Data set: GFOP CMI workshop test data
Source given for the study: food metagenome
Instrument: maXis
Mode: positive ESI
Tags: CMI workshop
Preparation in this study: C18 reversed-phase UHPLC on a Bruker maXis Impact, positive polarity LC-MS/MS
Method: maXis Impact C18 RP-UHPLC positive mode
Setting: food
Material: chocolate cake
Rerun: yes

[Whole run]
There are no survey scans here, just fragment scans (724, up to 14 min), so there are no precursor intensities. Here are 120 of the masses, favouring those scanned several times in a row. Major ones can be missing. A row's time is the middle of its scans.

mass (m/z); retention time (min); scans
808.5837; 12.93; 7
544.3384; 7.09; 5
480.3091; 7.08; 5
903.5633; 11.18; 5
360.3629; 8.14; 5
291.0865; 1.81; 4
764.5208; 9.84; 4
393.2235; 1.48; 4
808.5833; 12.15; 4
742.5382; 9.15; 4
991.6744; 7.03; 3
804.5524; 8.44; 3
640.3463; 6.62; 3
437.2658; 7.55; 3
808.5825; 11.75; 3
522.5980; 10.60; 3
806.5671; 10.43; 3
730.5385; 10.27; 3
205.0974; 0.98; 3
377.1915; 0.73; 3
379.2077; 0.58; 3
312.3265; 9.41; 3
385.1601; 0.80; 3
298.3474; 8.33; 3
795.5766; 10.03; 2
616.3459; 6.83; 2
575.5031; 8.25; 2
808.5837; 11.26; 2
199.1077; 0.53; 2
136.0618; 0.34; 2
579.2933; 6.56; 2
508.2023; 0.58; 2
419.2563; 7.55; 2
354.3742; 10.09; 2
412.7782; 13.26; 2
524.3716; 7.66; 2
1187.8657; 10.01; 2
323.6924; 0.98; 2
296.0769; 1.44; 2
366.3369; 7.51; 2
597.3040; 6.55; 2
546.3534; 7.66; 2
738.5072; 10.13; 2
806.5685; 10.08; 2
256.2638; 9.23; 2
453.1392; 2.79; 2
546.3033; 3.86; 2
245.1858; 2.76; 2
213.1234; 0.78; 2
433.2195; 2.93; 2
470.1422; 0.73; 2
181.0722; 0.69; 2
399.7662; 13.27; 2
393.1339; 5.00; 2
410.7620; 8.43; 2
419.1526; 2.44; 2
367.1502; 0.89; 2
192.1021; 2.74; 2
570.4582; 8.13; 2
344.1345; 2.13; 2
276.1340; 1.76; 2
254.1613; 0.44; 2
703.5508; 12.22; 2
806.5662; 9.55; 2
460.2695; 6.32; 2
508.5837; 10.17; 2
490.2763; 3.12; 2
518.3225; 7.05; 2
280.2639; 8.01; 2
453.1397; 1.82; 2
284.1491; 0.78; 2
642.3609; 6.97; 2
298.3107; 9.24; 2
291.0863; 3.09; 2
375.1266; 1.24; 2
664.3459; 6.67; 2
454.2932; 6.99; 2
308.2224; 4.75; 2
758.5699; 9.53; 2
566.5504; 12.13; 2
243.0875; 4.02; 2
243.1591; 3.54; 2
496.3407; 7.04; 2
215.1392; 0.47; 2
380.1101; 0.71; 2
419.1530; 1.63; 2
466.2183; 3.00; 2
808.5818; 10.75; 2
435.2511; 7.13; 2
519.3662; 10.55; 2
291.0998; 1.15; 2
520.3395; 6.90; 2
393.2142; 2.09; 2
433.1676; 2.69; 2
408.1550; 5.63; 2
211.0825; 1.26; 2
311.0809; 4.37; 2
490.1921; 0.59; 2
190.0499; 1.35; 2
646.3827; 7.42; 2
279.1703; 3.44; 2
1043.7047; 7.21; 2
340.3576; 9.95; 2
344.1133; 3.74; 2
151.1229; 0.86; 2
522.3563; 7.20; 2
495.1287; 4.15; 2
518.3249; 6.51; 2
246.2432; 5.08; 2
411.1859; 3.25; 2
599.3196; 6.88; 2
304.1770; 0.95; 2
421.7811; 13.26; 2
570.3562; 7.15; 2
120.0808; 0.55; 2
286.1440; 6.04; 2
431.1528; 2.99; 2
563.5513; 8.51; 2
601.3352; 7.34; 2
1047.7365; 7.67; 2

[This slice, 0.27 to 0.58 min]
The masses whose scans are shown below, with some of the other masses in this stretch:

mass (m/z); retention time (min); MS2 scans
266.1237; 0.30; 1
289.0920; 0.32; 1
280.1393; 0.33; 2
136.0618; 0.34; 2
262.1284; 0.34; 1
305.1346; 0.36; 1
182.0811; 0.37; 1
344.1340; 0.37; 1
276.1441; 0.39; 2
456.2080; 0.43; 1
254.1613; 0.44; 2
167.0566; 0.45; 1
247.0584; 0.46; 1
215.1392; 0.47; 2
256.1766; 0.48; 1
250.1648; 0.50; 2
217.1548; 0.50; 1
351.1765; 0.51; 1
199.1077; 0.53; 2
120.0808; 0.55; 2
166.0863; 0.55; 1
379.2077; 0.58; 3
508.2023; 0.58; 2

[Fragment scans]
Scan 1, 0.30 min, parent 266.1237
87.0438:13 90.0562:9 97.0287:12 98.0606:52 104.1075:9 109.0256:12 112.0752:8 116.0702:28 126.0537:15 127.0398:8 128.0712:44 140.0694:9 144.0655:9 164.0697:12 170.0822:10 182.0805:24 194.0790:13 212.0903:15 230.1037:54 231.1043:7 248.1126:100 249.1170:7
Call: C10H20NO7+; most likely C10H19NO7 as [M+H]+. No structure assigned. Estimated probability 0.96. Likely class: Carboxylic acids and derivatives.
Ranked candidates for C10H19NO7 [M+H]+:
- 1-[(3-carboxypropyl)amino]-1-deoxy-fructofuranose, O=C(O)CCCNCC1(O)OC(CO)C(O)C1O 0.30
- O=C(O)CCCNCC1(O)OCC(O)C(O)C1O 0.09
- O=C(O)CCCNC1C(O)OC(CO)C(O)C1O 0.06
- O=C(O)CCCNCC(=O)C(O)C(O)C(O)CO 0.04
- O=C(O)CCCNCC1OC(O)(CO)C(O)C1O 0.03
- not listed 0.48
Fragment ions:
- 87.0438: C4H7O2+
- 97.0287: C5H5O2+
- 98.0606: C5H8NO+
- 104.1075: C5H14NO+
- 112.0752: C6H10NO+
- 116.0702: C5H10NO2+
- 127.0398: C6H7O3+
- 128.0712: C6H10NO2+
- 144.0655: C6H10NO3+
- 170.0822: C8H12NO3+
- 182.0805: C9H12NO3+
- 248.1126: C10H18NO6+ (H2O lost)

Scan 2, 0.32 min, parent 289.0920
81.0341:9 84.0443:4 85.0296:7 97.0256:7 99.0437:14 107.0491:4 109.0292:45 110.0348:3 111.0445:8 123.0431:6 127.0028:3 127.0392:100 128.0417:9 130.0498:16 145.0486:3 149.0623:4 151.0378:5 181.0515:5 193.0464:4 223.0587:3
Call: The ion is C12H17O8+. A better scan would help confirm this. Estimated probability 0.98.
Fragment ions:
- 81.0341: C5H5O+
- 99.0437: C5H7O2+
- 109.0292: C6H5O2+
- 111.0445: C6H7O2+
- 127.0392: C6H7O3+

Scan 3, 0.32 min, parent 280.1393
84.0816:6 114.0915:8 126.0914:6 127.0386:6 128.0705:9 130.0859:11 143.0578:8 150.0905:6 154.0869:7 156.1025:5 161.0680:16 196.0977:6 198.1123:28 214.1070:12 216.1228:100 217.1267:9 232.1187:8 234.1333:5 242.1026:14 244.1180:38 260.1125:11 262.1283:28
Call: C11H22NO7+; most likely C11H21NO7 as [M+H]+. No structure assigned. Estimated probability 0.98. Likely class: Carboxylic acids and derivatives.
Ranked candidates for C11H21NO7 [M+H]+:
- CC(C)C(NCC(=O)C(O)C(O)C(O)CO)C(=O)O 0.22
- N-(1-Deoxy-1-fructosyl)valine, CC(C)C(NCC1(O)OC(CO)C(O)C1O)C(=O)O 0.20
- N-(1-deoxy-fructopyranos-1-yl)-valine betaine, CC(C)C(NCC1(O)OCC(O)C(O)C1O)C(=O)O 0.19
- CC(C)C(NC(C=O)C(O)C(O)C(O)CO)C(=O)O 0.08
- not listed 0.31
Fragment ions:
- 84.0816: C5H10N+
- 114.0915: C6H12NO+
- 126.0914: C7H12NO+
- 127.0386: C6H7O3+
- 128.0705: C6H10NO2+
- 130.0859: C6H12NO2+
- 154.0869: C8H12NO2+
- 156.1025: C8H14NO2+
- 196.0977: C10H14NO3+
- 198.1123: C10H16NO3+
- 214.1070: C10H16NO4+
- 216.1228: C10H18NO4+ (CH2O2 + H2O lost)
- 232.1187: C10H18NO5+ (CH4O2 lost)
- 234.1333: C10H20NO5+ (CH2O2 lost)
- 244.1180: C11H18NO5+ (2 H2O lost)
- 262.1283: C11H20NO6+ (H2O lost)

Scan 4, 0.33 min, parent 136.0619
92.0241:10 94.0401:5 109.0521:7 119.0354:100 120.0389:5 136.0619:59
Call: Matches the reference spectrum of Adenine. Formula C5H5N5, ion [M+H]+, structure Nc1ncnc2[nH]cnc12. Class: Imidazopyrimidines.
Fragment ions:
- 92.0241: C4H2N3+ (CH4N2 lost)
- 94.0401: C4H4N3+ (CH2N2 lost)
- 119.0354: C5H3N4+ (NH3 lost)
- 136.0619: precursor

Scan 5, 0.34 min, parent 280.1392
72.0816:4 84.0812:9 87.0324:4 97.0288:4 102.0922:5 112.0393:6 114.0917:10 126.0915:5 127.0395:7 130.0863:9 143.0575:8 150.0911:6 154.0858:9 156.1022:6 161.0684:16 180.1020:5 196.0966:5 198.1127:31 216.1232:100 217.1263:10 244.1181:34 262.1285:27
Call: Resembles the [M+H]+ spectrum of a known compound (CC(C)(C)C(N)C(=O)OCC(=O)C(O)C(O)C(O)CO, m/z 294.1547); the precursor differs by -CH2. Ion C11H22NO7+, neutral C11H21NO7. The link is tentative.
Fragment ions:
- 72.0816: C4H10N+
- 84.0812: C5H10N+
- 97.0288: C5H5O2+
- 102.0922: C5H12NO+
- 114.0917: C6H12NO+
- 130.0863: C6H12NO2+
- 150.0911: C9H12NO+
- 154.0858: C8H12NO2+
- 156.1022: C8H14NO2+
- 196.0966: C10H14NO3+
- 198.1127: C10H16NO3+
- 216.1232: C10H18NO4+ (CH2O2 + H2O lost)
- 244.1181: C11H18NO5+ (2 H2O lost)
- 262.1285: C11H20NO6+ (H2O lost)

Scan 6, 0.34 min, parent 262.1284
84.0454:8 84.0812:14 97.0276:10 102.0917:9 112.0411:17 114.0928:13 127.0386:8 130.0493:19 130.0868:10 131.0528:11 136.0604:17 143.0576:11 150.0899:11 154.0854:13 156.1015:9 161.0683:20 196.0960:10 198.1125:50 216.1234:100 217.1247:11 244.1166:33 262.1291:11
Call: Elutes with scan 3, and together they fit one molecule, C11H21NO7, as [M+H]+ there and [M+H-H2O]+ here. The ion is then C11H20NO6+.
Ranked candidates for C11H21NO7 [M+H-H2O]+:
- CC(C)C(NCC(=O)C(O)C(O)C(O)CO)C(=O)O 0.14
- N-(1-deoxy-fructopyranos-1-yl)-valine betaine, CC(C)C(NCC1(O)OCC(O)C(O)C1O)C(=O)O 0.08
- N-(1-Deoxy-1-fructosyl)valine, CC(C)C(NCC1(O)OC(CO)C(O)C1O)C(=O)O 0.07
- not listed 0.71
Fragment ions:
- 84.0454: C4H6NO+
- 84.0812: C5H10N+
- 97.0276: C5H5O2+
- 102.0917: C5H12NO+
- 127.0386: C6H7O3+
- 130.0493: C5H8NO3+
- 130.0868: C6H12NO2+
- 136.0604: C4H10NO4+
- 156.1015: C8H14NO2+
- 196.0960: C10H14NO3+
- 198.1125: C10H16NO3+ (CH2O2 + H2O lost)
- 216.1234: C10H18NO4+ (CH2O2 lost)
- 262.1291: precursor

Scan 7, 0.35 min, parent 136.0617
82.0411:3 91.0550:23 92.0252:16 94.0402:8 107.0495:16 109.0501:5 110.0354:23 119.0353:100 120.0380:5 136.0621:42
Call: Best ion formula, uncertain: C5H6N5+. This spectrum alone may not be enough to confirm it. Estimated probability 0.82.
Fragment ions:
- 92.0252: C4H2N3+ (CH4N2 lost)
- 94.0402: C4H4N3+ (CH2N2 lost)
- 109.0501: C4H5N4+ (HCN lost)
- 119.0353: C5H3N4+ (NH3 lost)
- 136.0621: precursor

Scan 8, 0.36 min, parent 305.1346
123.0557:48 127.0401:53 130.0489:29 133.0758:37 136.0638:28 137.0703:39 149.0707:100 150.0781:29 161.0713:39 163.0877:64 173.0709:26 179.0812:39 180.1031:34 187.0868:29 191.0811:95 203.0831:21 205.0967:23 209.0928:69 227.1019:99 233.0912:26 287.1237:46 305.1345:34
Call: Likely Deoxyfructosazine, OCC(O)C(O)Cc1cnc(C(O)C(O)C(O)CO)cn1 or a close isomer (C12H20N2O7, [M+H]+). Estimated probability 0.72. Likely class: Diazines.
Ranked candidates for C12H20N2O7 [M+H]+:
- Deoxyfructosazine, OCC(O)C(O)Cc1cnc(C(O)C(O)C(O)CO)cn1 0.18
- OCC(O)C(O)Cc1cncc(C(O)C(O)C(O)CO)n1 0.12
- not listed 0.70
Fragment ions:
- 123.0557: C6H7N2O+
- 133.0758: C8H9N2+
- 136.0638: C7H8N2O+•
- 137.0703: C7H9N2O+
- 149.0707: C8H9N2O+
- 150.0781: C8H10N2O+•
- 161.0713: C9H9N2O+
- 163.0877: C9H11N2O+
- 173.0709: C10H9N2O+
- 179.0812: C9H11N2O2+
- 187.0868: C11H11N2O+
- 191.0811: C10H11N2O2+
- 205.0967: C11H13N2O2+
- 209.0928: C10H13N2O3+
- 227.1019: C10H15N2O4+ (C2H6O3 lost)
- 287.1237: C12H19N2O6+ (H2O lost)
- 305.1345: precursor

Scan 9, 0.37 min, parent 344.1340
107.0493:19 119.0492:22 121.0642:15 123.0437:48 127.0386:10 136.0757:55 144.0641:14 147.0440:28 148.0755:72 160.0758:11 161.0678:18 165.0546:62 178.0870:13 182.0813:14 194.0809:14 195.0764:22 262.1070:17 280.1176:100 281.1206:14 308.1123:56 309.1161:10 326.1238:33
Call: The ion is C15H22NO8+. Estimated probability 1.00. Likely class: Carboxylic acids and derivatives.
Fragment ions:
- 107.0493: C7H7O+
- 119.0492: C8H7O+
- 121.0642: C8H9O+
- 123.0437: C7H7O2+
- 127.0386: C6H7O3+
- 136.0757: C8H10NO+
- 147.0440: C9H7O2+
- 148.0755: C9H10NO+
- 160.0758: C10H10NO+
- 165.0546: C9H9O3+
- 178.0870: C10H12NO2+
- 182.0813: C9H12NO3+
- 194.0809: C10H12NO3+
- 262.1070: C14H16NO4+
- 280.1176: C14H18NO5+ (CH2O2 + H2O lost)
- 308.1123: C15H18NO6+ (2 H2O lost)
- 326.1238: C15H20NO7+ (H2O lost)

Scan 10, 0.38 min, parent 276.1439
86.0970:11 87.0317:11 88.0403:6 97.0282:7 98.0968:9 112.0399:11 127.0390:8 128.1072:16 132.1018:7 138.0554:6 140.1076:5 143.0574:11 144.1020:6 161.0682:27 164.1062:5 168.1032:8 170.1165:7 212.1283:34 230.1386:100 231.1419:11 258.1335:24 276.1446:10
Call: The ion is C12H22NO6+. Estimated probability 1.00. Likely class: Carboxylic acids and derivatives.
Fragment ions:
- 86.0970: C5H12N+
- 88.0403: C3H6NO2+
- 97.0282: C5H5O2+
- 98.0968: C6H12N+
- 112.0399: C5H6NO2+
- 127.0390: C6H7O3+
- 128.1072: C7H14NO+
- 132.1018: C6H14NO2+
- 138.0554: C7H8NO2+
- 140.1076: C8H14NO+
- 144.1020: C7H14NO2+
- 164.1062: C10H14NO+
- 212.1283: C11H18NO3+ (CH2O2 + H2O lost)
- 230.1386: C11H20NO4+ (CH2O2 lost)
- 258.1335: C12H20NO5+ (H2O lost)
- 276.1446: precursor

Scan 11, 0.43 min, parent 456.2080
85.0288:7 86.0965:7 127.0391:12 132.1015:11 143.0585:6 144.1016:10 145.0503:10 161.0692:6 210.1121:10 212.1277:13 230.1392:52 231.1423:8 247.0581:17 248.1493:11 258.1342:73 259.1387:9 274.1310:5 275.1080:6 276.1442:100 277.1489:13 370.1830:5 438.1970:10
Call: C18H34NO12+; most likely C18H33NO12 as [M+H]+. No structure assigned. Estimated probability 0.97.
Ranked candidates for C18H33NO12 [M+H]+:
- CC(C)CC(NCC1(O)OCC(O)C(OC2OC(CO)C(O)C(O)C2O)C1O)C(=O)O 0.23
- CC(C)CC(NCC1(O)OC(CO)C(OC2OC(CO)C(O)C(O)C2O)C1O)C(=O)O 0.13
- not listed 0.64
Fragment ions:
- 85.0288: C4H5O2+
- 86.0965: C5H12N+
- 127.0391: C6H7O3+
- 132.1015: C6H14NO2+
- 144.1016: C7H14NO2+
- 145.0503: C6H9O4+
- 210.1121: C11H16NO3+
- 212.1277: C11H18NO3+
- 230.1392: C11H20NO4+
- 248.1493: C11H22NO5+
- 258.1342: C12H20NO5+
- 276.1442: C12H22NO6+
- 438.1970: C18H32NO11+ (H2O lost)

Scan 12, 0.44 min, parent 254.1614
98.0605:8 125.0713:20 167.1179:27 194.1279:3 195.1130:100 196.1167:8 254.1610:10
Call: Tentatively Verpacamide A, NC(N)=NCCCC1NC(=O)C2CCCN2C1=O or a related isomer (C11H19N5O2, [M+H]+). Estimated probability 0.68. Likely class: Carboxylic acids and derivatives.
Fragment ions:
- 98.0605: C5H8NO+
- 125.0713: C6H9N2O+
- 167.1179: C9H15N2O+ (C2H5N3O lost)
- 195.1130: C10H15N2O2+ (CH5N3 lost)
- 254.1610: precursor

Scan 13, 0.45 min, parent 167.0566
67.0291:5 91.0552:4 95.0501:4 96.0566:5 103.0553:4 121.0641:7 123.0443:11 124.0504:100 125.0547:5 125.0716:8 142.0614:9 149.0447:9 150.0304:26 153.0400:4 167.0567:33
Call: Best ion formula, uncertain: C6H7N4O2+. This spectrum alone may not be enough to confirm it. Estimated probability 0.83.
Ranked candidates for C6H6N4O2 [M+H]+:
- 7-methylxanthine, Cn1cnc2nc(O)nc(O)c21 0.09
- Cn1c(O)nc(O)c2ncnc1-2 (in silico) 0.03
- not listed 0.88
Fragment ions:
- 67.0291: C3H3N2+
- 96.0566: C4H6N3+ (C2HNO2 lost)
- 124.0504: C5H6N3O+ (HNCO lost)
- 150.0304: C6H4N3O2+ (NH3 lost)
- 167.0567: precursor

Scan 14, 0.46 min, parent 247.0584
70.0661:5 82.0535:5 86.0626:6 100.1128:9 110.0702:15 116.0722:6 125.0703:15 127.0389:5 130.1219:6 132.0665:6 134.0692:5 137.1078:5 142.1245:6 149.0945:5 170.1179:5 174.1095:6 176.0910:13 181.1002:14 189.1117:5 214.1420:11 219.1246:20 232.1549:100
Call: Fragments with one fitting formula: 127.0389 C6H7O3+.

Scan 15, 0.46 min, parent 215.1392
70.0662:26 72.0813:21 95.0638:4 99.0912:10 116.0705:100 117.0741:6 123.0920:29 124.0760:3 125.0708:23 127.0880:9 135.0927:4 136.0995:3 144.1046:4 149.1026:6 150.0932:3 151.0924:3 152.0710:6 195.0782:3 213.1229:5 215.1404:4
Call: C10H19N2O3+; most likely C10H18N2O3 as [M+H]+. No structure assigned. Estimated probability 0.95. Likely class: Carboxylic acids and derivatives.
Fragment ions:
- 70.0662: C4H8N+
- 72.0813: C4H10N+
- 99.0912: C5H11N2+
- 116.0705: C5H10NO2+ (C5H9NO lost)
- 123.0920: C7H11N2+ (C3H8O3 lost)
- 125.0708: C6H9N2O+ (C4H10O2 lost)
- 152.0710: C8H10NO2+
- 215.1404: precursor

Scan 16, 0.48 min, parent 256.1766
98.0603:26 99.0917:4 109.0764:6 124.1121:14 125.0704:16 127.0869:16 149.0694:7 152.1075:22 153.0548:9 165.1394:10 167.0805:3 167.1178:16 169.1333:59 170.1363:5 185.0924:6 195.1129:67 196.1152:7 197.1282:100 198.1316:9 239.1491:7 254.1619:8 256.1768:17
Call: C11H22N5O2+; most likely C11H21N5O2 as [M+H]+. No structure assigned. Estimated probability 0.96.
Ranked candidates for C11H21N5O2 [M+H]+:
- CC(C)C1NC(=O)C(CCCNC(=N)N)NC1=O (in silico) 0.17
- not listed 0.83
Fragment ions:
- 98.0603: C5H8NO+
- 99.0917: C5H11N2+
- 109.0764: C6H9N2+
- 124.1121: C8H14N+
- 125.0704: C6H9N2O+
- 127.0869: C6H11N2O+
- 152.1075: C9H14NO+
- 165.1394: C10H17N2+ (CH5N3O2 lost)
- 167.1178: C9H15N2O+ (C2H7N3O lost)
- 169.1333: C9H17N2O+ (C2H5N3O lost)
- 195.1129: C10H15N2O2+ (CH7N3 lost)
- 197.1282: C10H17N2O2+ (CH5N3 lost)
- 256.1768: precursor

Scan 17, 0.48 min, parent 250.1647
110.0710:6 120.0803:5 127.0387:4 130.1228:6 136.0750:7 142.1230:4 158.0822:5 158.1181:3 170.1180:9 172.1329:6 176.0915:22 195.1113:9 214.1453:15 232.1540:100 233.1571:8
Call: C11H24NO5+; most likely C11H23NO5 as [M+H]+. No structure assigned. Estimated probability 0.97. Likely class: Organooxygen compounds.
Ranked candidates for C11H23NO5 [M+H]+:
- 3,4,5,6-tetrahydroxy-2-(pentylamino)hexanal, CCCCCNC(C=O)C(O)C(O)C(O)CO 0.17
- CC(C)CCNC(C=O)C(O)C(O)C(O)CO (in silico) 0.06
- CC(C)CCNCC1OC(O)(CO)C(O)C1O 0.04
- not listed 0.73
Fragment ions:
- 120.0803: C8H10N+
- 130.1228: C7H16NO+
- 136.0750: C8H10NO+
- 170.1180: C9H16NO2+
- 172.1329: C9H18NO2+ (C2H6O3 lost)
- 176.0915: C7H14NO4+ (C4H10O lost)
- 232.1540: C11H22NO4+ (H2O lost)

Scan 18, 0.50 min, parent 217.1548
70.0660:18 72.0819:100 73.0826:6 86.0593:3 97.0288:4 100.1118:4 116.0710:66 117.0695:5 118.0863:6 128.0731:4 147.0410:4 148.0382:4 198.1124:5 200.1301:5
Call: The ion is C10H21N2O3+. A better scan would help confirm this.

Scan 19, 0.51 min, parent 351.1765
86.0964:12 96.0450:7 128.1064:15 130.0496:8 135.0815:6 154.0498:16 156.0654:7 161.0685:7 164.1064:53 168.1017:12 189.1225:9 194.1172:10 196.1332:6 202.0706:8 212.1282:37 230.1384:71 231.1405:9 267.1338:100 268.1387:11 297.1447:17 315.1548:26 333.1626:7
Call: C14H27N2O8+; most likely C14H26N2O8 as [M+H]+. No structure assigned. Estimated probability 0.99. Likely class: Carboxylic acids and derivatives.
Ranked candidates for C14H26N2O8 [M+H]+:
- CC(C)CC(NCC(=O)C(O)C(O)C(O)CO)C(=O)NCC(=O)O (in silico) 0.10
- CCC(C)C(NCC(=O)C(O)C(O)C(O)CO)C(=O)NCC(=O)O (in silico) 0.04
- not listed 0.86
Fragment ions:
- 86.0964: C5H12N+
- 96.0450: C5H6NO+
- 128.1064: C7H14NO+
- 130.0496: C5H8NO3+
- 135.0815: C9H11O+
- 154.0498: C7H8NO3+
- 156.0654: C7H10NO3+
- 164.1064: C10H14NO+
- 168.1017: C9H14NO2+
- 194.1172: C11H16NO2+
- 196.1332: C11H18NO2+
- 202.0706: C8H12NO5+
- 212.1282: C11H18NO3+
- 230.1384: C11H20NO4+
- 267.1338: C13H19N2O4+
- 297.1447: C14H21N2O5+ (3 H2O lost)
- 315.1548: C14H23N2O6+ (2 H2O lost)

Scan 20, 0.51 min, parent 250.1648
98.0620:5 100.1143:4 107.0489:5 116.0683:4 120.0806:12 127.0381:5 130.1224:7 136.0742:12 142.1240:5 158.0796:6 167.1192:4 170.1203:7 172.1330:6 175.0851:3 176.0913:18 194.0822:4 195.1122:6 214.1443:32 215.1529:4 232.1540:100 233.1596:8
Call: C11H24NO5+; most likely C11H23NO5 as [M+H]+. No structure assigned. Estimated probability 0.96. Likely class: Organooxygen compounds.
Ranked candidates for C11H23NO5 [M+H]+:
- 3,4,5,6-tetrahydroxy-2-(pentylamino)hexanal, CCCCCNC(C=O)C(O)C(O)C(O)CO 0.17
- CC(C)CCNC(C=O)C(O)C(O)C(O)CO (in silico) 0.06
- CC(C)CCNCC1OC(O)(CO)C(O)C1O 0.04
- not listed 0.73
Fragment ions:
- 107.0489: C7H7O+
- 120.0806: C8H10N+
- 130.1224: C7H16NO+
- 172.1330: C9H18NO2+ (C2H6O3 lost)
- 176.0913: C7H14NO4+ (C4H10O lost)
- 214.1443: C11H20NO3+ (2 H2O lost)
- 232.1540: C11H22NO4+ (H2O lost)

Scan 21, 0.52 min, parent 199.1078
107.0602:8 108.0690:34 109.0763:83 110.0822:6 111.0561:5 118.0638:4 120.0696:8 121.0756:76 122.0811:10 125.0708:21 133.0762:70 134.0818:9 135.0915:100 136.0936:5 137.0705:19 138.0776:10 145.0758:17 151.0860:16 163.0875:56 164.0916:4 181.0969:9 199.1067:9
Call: C9H15N2O3+; most likely C9H14N2O3 as [M+H]+. No structure assigned. Estimated probability 1.00. Likely class: Diazines.
Ranked candidates for C9H14N2O3 [M+H]+:
- 2-Methyl-3-(2',3',4'-trihydroxybutyl)pyrazine, Cc1nccnc1CC(O)C(O)CO 0.36
- 4-(6-methylpyrazin-2-yl)butane-1,2,3-triol, Cc1cncc(CC(O)C(O)CO)n1 0.17
- not listed 0.47
Fragment ions:
- 107.0602: C6H7N2+ (C3H8O3 lost)
- 108.0690: C6H8N2+•
- 109.0763: C6H9N2+ (C3H6O3 lost)
- 111.0561: C5H7N2O+ (C4H8O2 lost)
- 121.0756: C7H9N2+ (C2H6O3 lost)
- 125.0708: C6H9N2O+ (C3H6O2 lost)
- 133.0762: C8H9N2+
- 135.0915: C8H11N2+ (CH2O2 + H2O lost)
- 137.0705: C7H9N2O+ (C2H6O2 lost)
- 145.0758: C9H9N2+ (3 H2O lost)
- 151.0860: C8H11N2O+ (CH4O2 lost)
- 163.0875: C9H11N2O+ (2 H2O lost)
- 181.0969: C9H13N2O2+ (H2O lost)
- 199.1067: precursor

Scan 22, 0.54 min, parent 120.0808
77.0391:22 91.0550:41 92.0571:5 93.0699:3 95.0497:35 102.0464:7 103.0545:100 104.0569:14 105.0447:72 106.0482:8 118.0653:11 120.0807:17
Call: The ion is C8H10N+. May be an in-source fragment. Estimated probability 1.00.
Fragment ions:
- 77.0391: C6H5+ (C2H5N lost)
- 91.0550: C7H7+ (CH3N lost)
- 103.0545: C8H7+ (NH3 lost)
- 120.0807: precursor

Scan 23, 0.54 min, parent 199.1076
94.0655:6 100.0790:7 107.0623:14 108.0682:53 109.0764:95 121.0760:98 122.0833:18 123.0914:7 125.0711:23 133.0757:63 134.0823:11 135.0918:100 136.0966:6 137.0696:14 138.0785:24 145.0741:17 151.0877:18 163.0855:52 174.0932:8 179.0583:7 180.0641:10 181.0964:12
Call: C9H15N2O3+; most likely C9H14N2O3 as [M+H]+. No structure assigned. Estimated probability 0.99. Likely class: Diazines.
Ranked candidates for C9H14N2O3 [M+H]+:
- 2-Methyl-3-(2',3',4'-trihydroxybutyl)pyrazine, Cc1nccnc1CC(O)C(O)CO 0.36
- 4-(6-methylpyrazin-2-yl)butane-1,2,3-triol, Cc1cncc(CC(O)C(O)CO)n1 0.17
- not listed 0.47
Fragment ions:
- 94.0655: C6H8N+
- 108.0682: C6H8N2+•
- 109.0764: C6H9N2+ (C3H6O3 lost)
- 121.0760: C7H9N2+ (C2H6O3 lost)
- 122.0833: C7H10N2+•
- 123.0914: C7H11N2+ (C2H4O3 lost)
- 125.0711: C6H9N2O+ (C3H6O2 lost)
- 133.0757: C8H9N2+
- 134.0823: C5H12NO3+ (C4H3N lost)
- 135.0918: C8H11N2+ (CH2O2 + H2O lost)
- 138.0785: C7H10N2O+•
- 151.0877: C8H11N2O+ (CH4O2 lost)
- 181.0964: C9H13N2O2+ (H2O lost)

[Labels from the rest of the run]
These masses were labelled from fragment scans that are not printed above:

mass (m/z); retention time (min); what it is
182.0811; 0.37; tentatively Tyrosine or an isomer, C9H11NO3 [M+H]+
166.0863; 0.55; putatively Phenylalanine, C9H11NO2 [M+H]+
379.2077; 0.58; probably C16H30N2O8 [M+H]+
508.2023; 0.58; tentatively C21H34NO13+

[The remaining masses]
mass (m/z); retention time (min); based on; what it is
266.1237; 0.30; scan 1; probably C10H19NO7 [M+H]+
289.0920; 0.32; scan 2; probably C12H17O8+
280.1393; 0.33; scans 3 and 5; probably C11H21NO7 [M+H]+
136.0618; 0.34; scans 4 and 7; putatively Adenine, C5H5N5 [M+H]+
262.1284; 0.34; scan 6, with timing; probably [M+H-H2O]+ of the molecule that gives 280.1393 (C11H21NO7)
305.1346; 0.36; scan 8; likely Deoxyfructosazine or an isomer, C12H20N2O7 [M+H]+
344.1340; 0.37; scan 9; C15H22NO8+
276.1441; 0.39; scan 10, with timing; C12H22NO6+, though it may just be [M+Na]+ of the molecule that gives 254.1613 (tentatively Verpacamide A or an isomer)
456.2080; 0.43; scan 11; probably C18H33NO12 [M+H]+
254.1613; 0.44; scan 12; tentatively Verpacamide A or an isomer, C11H19N5O2 [M+H]+
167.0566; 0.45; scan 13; tentatively C6H7N4O2+
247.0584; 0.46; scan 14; not assigned
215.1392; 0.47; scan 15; probably C10H18N2O3 [M+H]+
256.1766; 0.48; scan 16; probably C11H21N5O2 [M+H]+
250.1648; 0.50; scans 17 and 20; probably C11H23NO5 [M+H]+
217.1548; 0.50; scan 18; probably C10H21N2O3+
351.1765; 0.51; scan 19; probably C14H26N2O8 [M+H]+
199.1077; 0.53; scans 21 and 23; probably C9H14N2O3 [M+H]+
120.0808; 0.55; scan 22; C8H10N+

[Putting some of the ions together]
- At 0.33 min, 2 masses probably come from one molecule, C11H21NO7: 280.1393 [M+H]+ and 262.1284 [M+H-H2O]+.